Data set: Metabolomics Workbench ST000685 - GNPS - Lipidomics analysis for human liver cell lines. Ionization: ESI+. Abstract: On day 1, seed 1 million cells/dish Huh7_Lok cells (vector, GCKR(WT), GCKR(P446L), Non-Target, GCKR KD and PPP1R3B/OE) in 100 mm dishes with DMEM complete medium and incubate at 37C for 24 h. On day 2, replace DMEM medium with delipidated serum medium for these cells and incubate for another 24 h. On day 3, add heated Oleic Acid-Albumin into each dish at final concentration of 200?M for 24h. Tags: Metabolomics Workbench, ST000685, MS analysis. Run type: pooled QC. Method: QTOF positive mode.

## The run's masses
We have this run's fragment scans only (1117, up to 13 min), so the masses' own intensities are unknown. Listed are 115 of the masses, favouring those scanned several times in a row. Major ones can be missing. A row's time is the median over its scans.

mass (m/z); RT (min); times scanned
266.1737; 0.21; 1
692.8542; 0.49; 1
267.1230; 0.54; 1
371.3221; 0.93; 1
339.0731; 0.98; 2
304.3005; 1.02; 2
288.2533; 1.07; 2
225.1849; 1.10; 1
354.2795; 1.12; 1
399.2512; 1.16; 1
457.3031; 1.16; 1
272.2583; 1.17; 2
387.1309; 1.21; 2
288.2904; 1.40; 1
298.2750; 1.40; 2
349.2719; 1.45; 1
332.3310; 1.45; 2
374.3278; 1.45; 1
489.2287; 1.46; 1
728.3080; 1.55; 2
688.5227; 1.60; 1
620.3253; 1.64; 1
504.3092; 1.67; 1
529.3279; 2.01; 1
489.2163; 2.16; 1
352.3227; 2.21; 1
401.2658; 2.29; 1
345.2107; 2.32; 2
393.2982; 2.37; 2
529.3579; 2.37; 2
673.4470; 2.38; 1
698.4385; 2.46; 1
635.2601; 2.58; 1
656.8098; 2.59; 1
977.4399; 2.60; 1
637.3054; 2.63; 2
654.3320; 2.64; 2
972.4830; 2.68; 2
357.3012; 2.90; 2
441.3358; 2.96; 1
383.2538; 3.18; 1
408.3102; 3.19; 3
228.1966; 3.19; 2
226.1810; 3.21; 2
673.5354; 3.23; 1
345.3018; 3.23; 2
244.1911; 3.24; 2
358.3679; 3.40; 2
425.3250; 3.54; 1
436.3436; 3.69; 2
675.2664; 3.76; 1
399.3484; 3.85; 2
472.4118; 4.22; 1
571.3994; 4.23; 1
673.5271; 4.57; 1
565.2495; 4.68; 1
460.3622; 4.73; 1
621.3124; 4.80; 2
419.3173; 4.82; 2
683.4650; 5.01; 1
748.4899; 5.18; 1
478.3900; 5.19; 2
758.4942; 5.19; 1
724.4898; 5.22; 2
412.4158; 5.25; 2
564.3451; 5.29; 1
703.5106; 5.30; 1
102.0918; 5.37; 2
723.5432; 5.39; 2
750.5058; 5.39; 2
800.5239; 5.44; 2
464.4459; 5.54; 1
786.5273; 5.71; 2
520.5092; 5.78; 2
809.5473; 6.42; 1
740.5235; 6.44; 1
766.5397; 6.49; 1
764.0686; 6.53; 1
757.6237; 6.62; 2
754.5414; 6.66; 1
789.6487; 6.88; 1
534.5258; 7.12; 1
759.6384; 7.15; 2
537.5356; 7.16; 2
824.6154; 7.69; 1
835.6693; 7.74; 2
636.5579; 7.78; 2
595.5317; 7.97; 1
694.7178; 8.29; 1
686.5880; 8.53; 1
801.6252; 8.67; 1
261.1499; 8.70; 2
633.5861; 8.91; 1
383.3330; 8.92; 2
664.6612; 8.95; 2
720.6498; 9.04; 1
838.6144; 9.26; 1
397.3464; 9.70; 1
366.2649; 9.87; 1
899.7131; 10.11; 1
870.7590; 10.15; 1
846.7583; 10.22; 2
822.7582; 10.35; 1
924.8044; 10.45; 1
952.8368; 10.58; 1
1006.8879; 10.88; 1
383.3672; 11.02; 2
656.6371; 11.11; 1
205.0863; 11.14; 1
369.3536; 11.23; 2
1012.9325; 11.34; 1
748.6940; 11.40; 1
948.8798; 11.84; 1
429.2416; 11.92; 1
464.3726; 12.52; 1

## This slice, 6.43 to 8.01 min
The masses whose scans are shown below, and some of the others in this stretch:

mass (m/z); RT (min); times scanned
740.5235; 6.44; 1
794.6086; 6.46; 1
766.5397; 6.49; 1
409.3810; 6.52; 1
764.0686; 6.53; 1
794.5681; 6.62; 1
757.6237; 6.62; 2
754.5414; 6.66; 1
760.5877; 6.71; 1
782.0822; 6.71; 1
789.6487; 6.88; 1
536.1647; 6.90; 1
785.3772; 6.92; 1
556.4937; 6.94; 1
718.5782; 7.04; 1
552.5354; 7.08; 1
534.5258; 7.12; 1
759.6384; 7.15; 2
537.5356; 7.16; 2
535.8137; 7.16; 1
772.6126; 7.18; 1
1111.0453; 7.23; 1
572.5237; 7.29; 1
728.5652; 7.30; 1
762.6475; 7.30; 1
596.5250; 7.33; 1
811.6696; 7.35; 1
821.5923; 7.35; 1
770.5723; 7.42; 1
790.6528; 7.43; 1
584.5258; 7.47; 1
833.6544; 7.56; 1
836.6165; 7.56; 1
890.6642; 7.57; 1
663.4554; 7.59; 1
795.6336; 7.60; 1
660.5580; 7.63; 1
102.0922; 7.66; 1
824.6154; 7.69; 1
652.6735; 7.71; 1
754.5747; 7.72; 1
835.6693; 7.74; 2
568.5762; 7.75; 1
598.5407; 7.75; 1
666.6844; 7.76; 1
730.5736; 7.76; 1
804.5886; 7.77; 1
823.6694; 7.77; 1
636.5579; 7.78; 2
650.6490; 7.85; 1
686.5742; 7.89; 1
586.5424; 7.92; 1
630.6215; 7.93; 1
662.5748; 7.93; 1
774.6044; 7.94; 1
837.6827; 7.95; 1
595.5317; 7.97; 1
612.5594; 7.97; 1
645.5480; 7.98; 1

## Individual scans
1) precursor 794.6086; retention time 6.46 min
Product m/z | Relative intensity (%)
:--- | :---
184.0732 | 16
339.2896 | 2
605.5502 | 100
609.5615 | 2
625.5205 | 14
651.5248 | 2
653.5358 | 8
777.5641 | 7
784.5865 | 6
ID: Probably PC O-38:5, C46H84NO7P, as [M+H]+.
Annotated peaks: 184.0732 = C5H15NO4P+ | 605.5502 = C39H73O4+

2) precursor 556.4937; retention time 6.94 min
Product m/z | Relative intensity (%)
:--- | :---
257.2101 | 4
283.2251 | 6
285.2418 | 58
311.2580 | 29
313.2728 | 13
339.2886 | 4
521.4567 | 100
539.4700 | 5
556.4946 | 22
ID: diacylglycerol; DG 14:0_16:1; C33H62O5; [M+NH4]+. Double-bond positions are not determined.
Annotated peaks: 257.2101 = C15H29O3+ | 283.2251 = C17H31O3+ | 285.2418 = C17H33O3+ | 311.2580 = C19H35O3+ | 313.2728 = C19H37O3+ | 339.2886 = C21H39O3+ | 521.4567 = C33H61O4+ (loss of H2O + NH3) | 539.4700 = C33H63O5+ (loss of NH3) | 556.4946 = C33H66NO5+ precursor

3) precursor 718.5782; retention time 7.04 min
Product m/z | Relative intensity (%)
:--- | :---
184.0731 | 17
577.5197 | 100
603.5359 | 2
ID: Probably PC O-32:1, C40H80NO7P, as [M+H]+. A better scan would help confirm this.
Annotated peaks: 184.0731 = C5H15NO4P+ | 577.5197 = C37H69O4+

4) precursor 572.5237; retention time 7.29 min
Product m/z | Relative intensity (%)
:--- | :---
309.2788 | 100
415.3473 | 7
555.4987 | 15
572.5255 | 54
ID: Likely formula C34H66O5 ([M+NH4]+, ion C34H70NO5+). Class: Fatty Acyls.
Chance of each structure for C34H66O5 [M+NH4]+: CCCCCCCCC=CCCCCCCCC(=O)OCCOCCOCCOCCCCCCCCCC (in silico) 0.20 | not listed 0.80
Annotated peaks: 309.2788 = C20H37O2+ | 555.4987 = C34H67O5+ (loss of NH3) | 572.5255 = C34H70NO5+ precursor

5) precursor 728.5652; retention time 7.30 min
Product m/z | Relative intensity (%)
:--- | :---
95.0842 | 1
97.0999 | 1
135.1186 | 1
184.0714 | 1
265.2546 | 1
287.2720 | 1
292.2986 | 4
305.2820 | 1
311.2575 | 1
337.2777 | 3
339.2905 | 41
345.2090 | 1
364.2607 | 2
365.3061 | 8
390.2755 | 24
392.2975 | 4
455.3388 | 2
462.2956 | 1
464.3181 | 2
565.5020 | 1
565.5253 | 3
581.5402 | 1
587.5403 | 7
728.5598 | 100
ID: Lipid PE O-36:3 (C41H78NO7P, [M+H]+); chains and positions are not fixed.
Annotated peaks: 292.2986 = C20H38N+ | 339.2905 = C21H39O3+ | 364.2607 = C18H39NO4P+ | 365.3061 = C23H41O3+ | 390.2755 = C20H41NO4P+ | 587.5403 = C39H71O3+ | 728.5598 = C41H79NO7P+ precursor

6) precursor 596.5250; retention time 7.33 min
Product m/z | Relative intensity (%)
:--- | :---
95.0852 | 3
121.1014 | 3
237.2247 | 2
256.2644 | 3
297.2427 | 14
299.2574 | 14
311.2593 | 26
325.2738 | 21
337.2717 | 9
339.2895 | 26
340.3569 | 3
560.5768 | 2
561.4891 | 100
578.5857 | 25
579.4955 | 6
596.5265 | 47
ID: [M+NH4]+ of DG 33:2, C36H66O5 (rule-based lipid annotation). Sum composition; the individual chains are not resolved.
Annotated peaks: 297.2427 = C18H33O3+ | 299.2574 = C18H35O3+ | 311.2593 = C19H35O3+ | 325.2738 = C20H37O3+ | 337.2717 = C21H37O3+ | 339.2895 = C21H39O3+ | 561.4891 = C36H65O4+ (loss of H2O + NH3) | 579.4955 = C36H67O5+ (loss of NH3) | 596.5265 = C36H70NO5+ precursor

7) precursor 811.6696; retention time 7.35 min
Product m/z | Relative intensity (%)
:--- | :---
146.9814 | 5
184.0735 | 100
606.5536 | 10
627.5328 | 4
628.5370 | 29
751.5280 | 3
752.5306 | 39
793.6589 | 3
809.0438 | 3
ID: Likely formula C47H91N2O6P ([M+H]+, ion C47H92N2O6P+).
Annotated peaks: 184.0735 = C5H15NO4P+

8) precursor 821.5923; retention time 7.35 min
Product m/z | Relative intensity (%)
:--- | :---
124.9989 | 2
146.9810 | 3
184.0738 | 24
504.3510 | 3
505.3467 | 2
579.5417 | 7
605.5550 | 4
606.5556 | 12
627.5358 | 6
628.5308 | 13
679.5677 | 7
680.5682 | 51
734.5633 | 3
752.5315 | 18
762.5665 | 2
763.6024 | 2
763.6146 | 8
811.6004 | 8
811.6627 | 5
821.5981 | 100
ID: Tentative composition C47H83NO8P+. What was isolated is the M+1 isotope of that ion.

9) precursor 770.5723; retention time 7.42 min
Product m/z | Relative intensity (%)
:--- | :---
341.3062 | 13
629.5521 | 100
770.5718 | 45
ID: Composition C43H81NO8P+; not identified further.
Annotated peaks: 341.3062 = C21H41O3+ | 629.5521 = C41H73O4+ | 770.5718 = C43H81NO8P+ precursor

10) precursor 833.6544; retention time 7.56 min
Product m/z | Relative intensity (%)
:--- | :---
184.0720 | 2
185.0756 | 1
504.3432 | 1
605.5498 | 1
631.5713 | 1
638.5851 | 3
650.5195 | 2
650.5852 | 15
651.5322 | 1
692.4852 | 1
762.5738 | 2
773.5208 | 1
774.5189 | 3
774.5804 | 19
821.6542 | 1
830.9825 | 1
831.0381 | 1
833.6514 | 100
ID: Lipid SM 42:3;O2 (C47H91N2O6P, [M+Na]+); chains and positions are not fixed.
Annotated peaks: 762.5738 = C43H82NNaO6P+ (loss of C4H9N) | 774.5804 = C44H82NNaO6P+ (loss of C3H9N) | 833.6514 = C47H91N2NaO6P+ precursor

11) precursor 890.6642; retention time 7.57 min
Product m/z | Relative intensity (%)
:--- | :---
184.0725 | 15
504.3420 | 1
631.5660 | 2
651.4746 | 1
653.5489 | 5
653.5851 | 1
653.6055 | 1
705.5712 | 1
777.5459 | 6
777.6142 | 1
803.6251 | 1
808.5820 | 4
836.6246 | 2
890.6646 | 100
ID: Fragments are those of a phosphatidylcholine. Mass fits PC 44:6, C52H92NO8P, as [M+H]+.
Annotated peaks: 184.0725 = C5H15NO4P+ | 631.5660 = C41H75O4+ | 653.5851 = C44H77O3+ | 653.6055 = C41H81O5+ | 777.5459 = C45H78O8P+ | 777.6142 = C47H86O6P+ | 808.5820 = C46H83NO8P+ (loss of C6H10) | 836.6246 = C49H89O8P+• | 890.6646 = C52H93NO8P+ precursor

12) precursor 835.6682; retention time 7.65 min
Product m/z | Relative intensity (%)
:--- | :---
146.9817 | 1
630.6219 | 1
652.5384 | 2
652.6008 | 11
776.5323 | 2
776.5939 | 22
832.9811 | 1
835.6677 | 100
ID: Lipid SM 42:2;O2 (C47H93N2O6P, [M+Na]+); chains and positions are not fixed.
Annotated peaks: 776.5939 = C44H84NNaO6P+ (loss of C3H9N) | 835.6677 = C47H93N2NaO6P+ precursor

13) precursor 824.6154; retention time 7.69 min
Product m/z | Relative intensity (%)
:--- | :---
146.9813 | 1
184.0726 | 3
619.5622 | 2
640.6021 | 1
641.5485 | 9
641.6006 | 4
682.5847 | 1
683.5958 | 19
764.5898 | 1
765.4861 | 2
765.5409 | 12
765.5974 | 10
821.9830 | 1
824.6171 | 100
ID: Composition C47H87NO8P+; not identified further.
Annotated peaks: 184.0726 = C5H15NO4P+ | 619.5622 = C40H75O4+ | 641.5485 = C42H73O4+ | 641.6006 = C40H82O3P+ | 683.5958 = C45H79O4+ | 764.5898 = C45H83NO6P+ (loss of C2H4O2) | 765.5409 = C44H78O8P+ (loss of C3H9N) | 765.5974 = C45H84NO6P+• | 824.6171 = C47H87NO8P+ precursor

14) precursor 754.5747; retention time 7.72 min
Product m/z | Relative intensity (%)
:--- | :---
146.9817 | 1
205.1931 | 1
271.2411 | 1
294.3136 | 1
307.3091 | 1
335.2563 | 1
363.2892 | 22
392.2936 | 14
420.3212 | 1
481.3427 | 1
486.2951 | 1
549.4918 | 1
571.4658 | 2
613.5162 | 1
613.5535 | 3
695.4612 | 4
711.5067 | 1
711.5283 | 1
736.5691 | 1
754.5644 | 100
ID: Likely formula C43H80NO7P ([M+H]+, ion C43H81NO7P+).
Annotated peaks: 271.2411 = C20H31+ | 335.2563 = C21H35O3+ | 363.2892 = C23H39O3+ | 420.3212 = C22H47NO4P+ | 486.2951 = C25H45NO6P+ | 613.5162 = C40H69O4+ | 613.5535 = C41H73O3+

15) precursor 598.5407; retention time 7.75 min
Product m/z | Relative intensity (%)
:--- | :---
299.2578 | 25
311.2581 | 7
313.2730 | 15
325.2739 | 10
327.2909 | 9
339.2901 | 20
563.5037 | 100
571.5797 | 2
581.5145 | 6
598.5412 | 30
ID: Fragments are those of a diacylglycerol. Mass fits DG 33:1, C36H68O5, as [M+NH4]+.
Annotated peaks: 299.2578 = C18H35O3+ | 311.2581 = C19H35O3+ | 313.2730 = C19H37O3+ | 325.2739 = C20H37O3+ | 327.2909 = C20H39O3+ | 339.2901 = C21H39O3+ | 563.5037 = C36H67O4+ (loss of H2O + NH3) | 581.5145 = C36H69O5+ (loss of NH3) | 598.5412 = C36H72NO5+ precursor

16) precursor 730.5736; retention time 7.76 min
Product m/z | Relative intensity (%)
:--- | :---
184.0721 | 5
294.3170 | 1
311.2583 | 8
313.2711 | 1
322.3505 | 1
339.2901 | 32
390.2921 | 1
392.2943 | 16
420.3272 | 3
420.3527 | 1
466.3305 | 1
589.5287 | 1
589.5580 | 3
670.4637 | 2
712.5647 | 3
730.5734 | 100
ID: Composition C41H81NO7P+; not identified further.
Annotated peaks: 184.0721 = C5H15NO4P+ | 311.2583 = C19H35O3+ | 339.2901 = C21H39O3+ | 589.5580 = C39H73O3+ | 712.5647 = C41H79NO6P+ (loss of H2O) | 730.5734 = C41H81NO7P+ precursor

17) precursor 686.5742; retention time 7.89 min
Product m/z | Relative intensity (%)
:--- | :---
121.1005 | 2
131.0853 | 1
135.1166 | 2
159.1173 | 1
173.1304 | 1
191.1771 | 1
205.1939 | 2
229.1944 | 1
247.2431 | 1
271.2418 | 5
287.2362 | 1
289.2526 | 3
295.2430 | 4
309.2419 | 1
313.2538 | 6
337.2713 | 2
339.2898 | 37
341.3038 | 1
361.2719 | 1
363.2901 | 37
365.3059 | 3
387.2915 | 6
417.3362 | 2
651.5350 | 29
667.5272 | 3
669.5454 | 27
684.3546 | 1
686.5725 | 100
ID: Lipid: DG 40:6 (C43H72O5, [M+NH4]+).
Annotated peaks: 121.1005 = C9H13+ | 135.1166 = C10H15+ | 205.1939 = C15H25+ | 271.2418 = C20H31+ | 289.2526 = C20H33O+ | 295.2430 = C22H31+ | 313.2538 = C22H33O+ | 337.2713 = C21H37O3+ | 339.2898 = C21H39O3+ | 363.2901 = C23H39O3+ | 365.3059 = C23H41O3+ | 387.2915 = C25H39O3+ | 417.3362 = C27H45O3+ | 651.5350 = C43H71O4+ (loss of H2O + NH3) | 669.5454 = C43H73O5+ (loss of NH3) | 686.5725 = C43H76NO5+ precursor

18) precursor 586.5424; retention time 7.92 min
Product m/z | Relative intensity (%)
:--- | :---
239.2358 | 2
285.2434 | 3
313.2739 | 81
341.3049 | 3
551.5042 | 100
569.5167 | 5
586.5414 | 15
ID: Fragments are those of a diacylglycerol. Mass fits DG 16:0_16:0, C35H68O5, as [M+NH4]+. The spectrum gives chain length, not branching or attachment site.
Annotated peaks: 313.2739 = C19H37O3+ | 551.5042 = C35H67O4+ (loss of H2O + NH3) | 569.5167 = C35H69O5+ (loss of NH3) | 586.5414 = C35H72NO5+ precursor

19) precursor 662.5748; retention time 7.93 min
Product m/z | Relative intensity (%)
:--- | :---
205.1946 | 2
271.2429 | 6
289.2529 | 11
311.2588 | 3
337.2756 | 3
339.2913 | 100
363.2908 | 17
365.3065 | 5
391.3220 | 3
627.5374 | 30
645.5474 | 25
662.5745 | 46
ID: Composition C41H76NO5+; not identified further.
Annotated peaks: 271.2429 = C20H31+ | 289.2529 = C20H33O+ | 363.2908 = C23H39O3+ | 365.3065 = C23H41O3+ | 627.5374 = C41H71O4+ (loss of H2O + NH3) | 645.5474 = C41H73O5+ (loss of NH3) | 662.5745 = C41H76NO5+ precursor

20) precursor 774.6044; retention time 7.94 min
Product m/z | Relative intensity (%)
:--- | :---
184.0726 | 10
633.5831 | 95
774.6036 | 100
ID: Composition C43H85NO8P+; not identified further.
Annotated peaks: 184.0726 = C5H15NO4P+ | 633.5831 = C41H77O4+ | 774.6036 = C43H85NO8P+ precursor

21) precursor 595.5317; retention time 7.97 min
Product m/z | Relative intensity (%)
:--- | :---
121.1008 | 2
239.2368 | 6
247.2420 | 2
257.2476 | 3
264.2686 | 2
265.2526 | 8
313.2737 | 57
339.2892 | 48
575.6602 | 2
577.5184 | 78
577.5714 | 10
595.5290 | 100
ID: Tentative composition C37H71O5+.
Annotated peaks: 239.2368 = C16H31O+ | 265.2526 = C18H33O+ | 313.2737 = C19H37O3+ | 339.2892 = C21H39O3+ | 577.5184 = C37H69O4+ (loss of H2O) | 595.5290 = C37H71O5+ precursor

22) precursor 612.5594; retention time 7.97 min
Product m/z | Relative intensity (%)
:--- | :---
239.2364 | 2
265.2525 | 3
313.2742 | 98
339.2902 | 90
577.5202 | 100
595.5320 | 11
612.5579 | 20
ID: Fragments are those of a diacylglycerol. Mass fits DG 16:0_18:1, C37H70O5, as [M+NH4]+.
Annotated peaks: 313.2742 = C19H37O3+ | 339.2902 = C21H39O3+ | 577.5202 = C37H69O4+ (loss of H2O + NH3) | 595.5320 = C37H71O5+ (loss of NH3) | 612.5579 = C37H74NO5+ precursor

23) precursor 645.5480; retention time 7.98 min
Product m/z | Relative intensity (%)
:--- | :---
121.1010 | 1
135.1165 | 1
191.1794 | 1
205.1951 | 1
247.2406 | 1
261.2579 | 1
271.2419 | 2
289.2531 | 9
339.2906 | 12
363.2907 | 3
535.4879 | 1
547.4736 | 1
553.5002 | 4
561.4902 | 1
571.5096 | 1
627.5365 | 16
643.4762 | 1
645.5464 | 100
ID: Composition C41H73O5+; not identified further. Class: Glycerolipids.
Annotated peaks: 121.1010 = C9H13+ | 135.1165 = C10H15+ | 205.1951 = C15H25+ | 261.2579 = C19H33+ | 271.2419 = C20H31+ | 289.2531 = C20H33O+ | 339.2906 = C21H39O3+ | 363.2907 = C23H39O3+ | 535.4879 = C38H63O+ | 547.4736 = C35H63O4+ (loss of C6H10O) | 553.5002 = C38H65O2+ (loss of C3H8O3) | 561.4902 = C36H65O4+ (loss of C5H8O) | 571.5096 = C38H67O3+ (loss of C3H6O2) | 627.5365 = C41H71O4+ (loss of H2O) | 645.5464 = C41H73O5+ precursor

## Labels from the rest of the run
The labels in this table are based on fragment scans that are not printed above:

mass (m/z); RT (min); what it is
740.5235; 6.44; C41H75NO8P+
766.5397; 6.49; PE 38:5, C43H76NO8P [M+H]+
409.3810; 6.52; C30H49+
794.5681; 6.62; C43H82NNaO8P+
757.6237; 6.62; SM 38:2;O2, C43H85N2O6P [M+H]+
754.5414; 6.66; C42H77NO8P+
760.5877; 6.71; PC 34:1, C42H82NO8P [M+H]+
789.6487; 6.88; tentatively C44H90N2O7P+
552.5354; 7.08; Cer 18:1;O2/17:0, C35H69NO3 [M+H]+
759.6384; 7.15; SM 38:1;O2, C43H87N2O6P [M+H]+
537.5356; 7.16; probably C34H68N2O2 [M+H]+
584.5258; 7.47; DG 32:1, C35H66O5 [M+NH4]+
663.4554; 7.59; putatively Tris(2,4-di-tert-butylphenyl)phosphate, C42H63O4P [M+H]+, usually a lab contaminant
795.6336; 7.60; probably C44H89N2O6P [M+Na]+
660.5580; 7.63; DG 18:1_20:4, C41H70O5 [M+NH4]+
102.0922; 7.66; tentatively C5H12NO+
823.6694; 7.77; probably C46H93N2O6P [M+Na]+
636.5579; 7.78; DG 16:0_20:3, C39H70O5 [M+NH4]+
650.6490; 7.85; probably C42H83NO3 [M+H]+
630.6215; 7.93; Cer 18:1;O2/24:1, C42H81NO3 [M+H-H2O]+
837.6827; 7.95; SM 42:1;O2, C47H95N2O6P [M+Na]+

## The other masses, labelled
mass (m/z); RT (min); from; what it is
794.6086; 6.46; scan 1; likely PC O-38:5, C46H84NO7P [M+H]+
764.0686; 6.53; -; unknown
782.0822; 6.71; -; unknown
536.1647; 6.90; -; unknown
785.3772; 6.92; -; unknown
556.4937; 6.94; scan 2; DG 14:0_16:1, C33H62O5 [M+NH4]+
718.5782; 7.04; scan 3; likely PC O-32:1, C40H80NO7P [M+H]+
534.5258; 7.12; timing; probably [M+H-H2O]+ of the molecule that gives 552.5354 (Cer 18:1;O2/17:0)
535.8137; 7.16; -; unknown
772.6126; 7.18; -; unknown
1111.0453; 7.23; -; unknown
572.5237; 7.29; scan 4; probably C34H66O5 [M+NH4]+
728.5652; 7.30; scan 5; PE O-36:3, C41H78NO7P [M+H]+
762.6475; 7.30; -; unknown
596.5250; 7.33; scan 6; DG 33:2, C36H66O5 [M+NH4]+
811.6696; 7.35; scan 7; probably C47H91N2O6P [M+H]+
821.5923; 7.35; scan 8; perhaps an isotope peak of C47H83NO8P+
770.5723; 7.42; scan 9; C43H81NO8P+
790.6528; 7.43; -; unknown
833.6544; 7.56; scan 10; SM 42:3;O2, C47H91N2O6P [M+Na]+
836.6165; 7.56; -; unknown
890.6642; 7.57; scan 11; PC 44:6, C52H92NO8P [M+H]+
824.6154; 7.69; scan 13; C47H87NO8P+
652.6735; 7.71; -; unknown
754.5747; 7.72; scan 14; probably C43H80NO7P [M+H]+
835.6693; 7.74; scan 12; SM 42:2;O2, C47H93N2O6P [M+Na]+
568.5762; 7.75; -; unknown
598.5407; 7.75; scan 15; DG 33:1, C36H68O5 [M+NH4]+
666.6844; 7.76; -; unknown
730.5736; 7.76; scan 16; C41H81NO7P+
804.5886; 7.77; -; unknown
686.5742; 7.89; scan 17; DG 40:6, C43H72O5 [M+NH4]+
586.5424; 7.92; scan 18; DG 16:0_16:0, C35H68O5 [M+NH4]+
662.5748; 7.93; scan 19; C41H76NO5+
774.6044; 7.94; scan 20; C43H85NO8P+
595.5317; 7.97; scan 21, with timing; probably [M+H]+ of the molecule that gives 612.5594 (DG 16:0_18:1)
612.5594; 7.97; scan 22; DG 16:0_18:1, C37H70O5 [M+NH4]+
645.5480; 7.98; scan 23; C41H73O5+

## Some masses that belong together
- At 7.08 min, 2 masses probably come from one molecule, Cer 18:1;O2/17:0 (C35H69NO3): 552.5354 [M+H]+ and 534.5258 [M+H-H2O]+.
- At 7.97 min, 2 masses probably come from one molecule, DG 16:0_18:1 (C37H70O5): 612.5594 [M+NH4]+ and 595.5317 [M+H]+.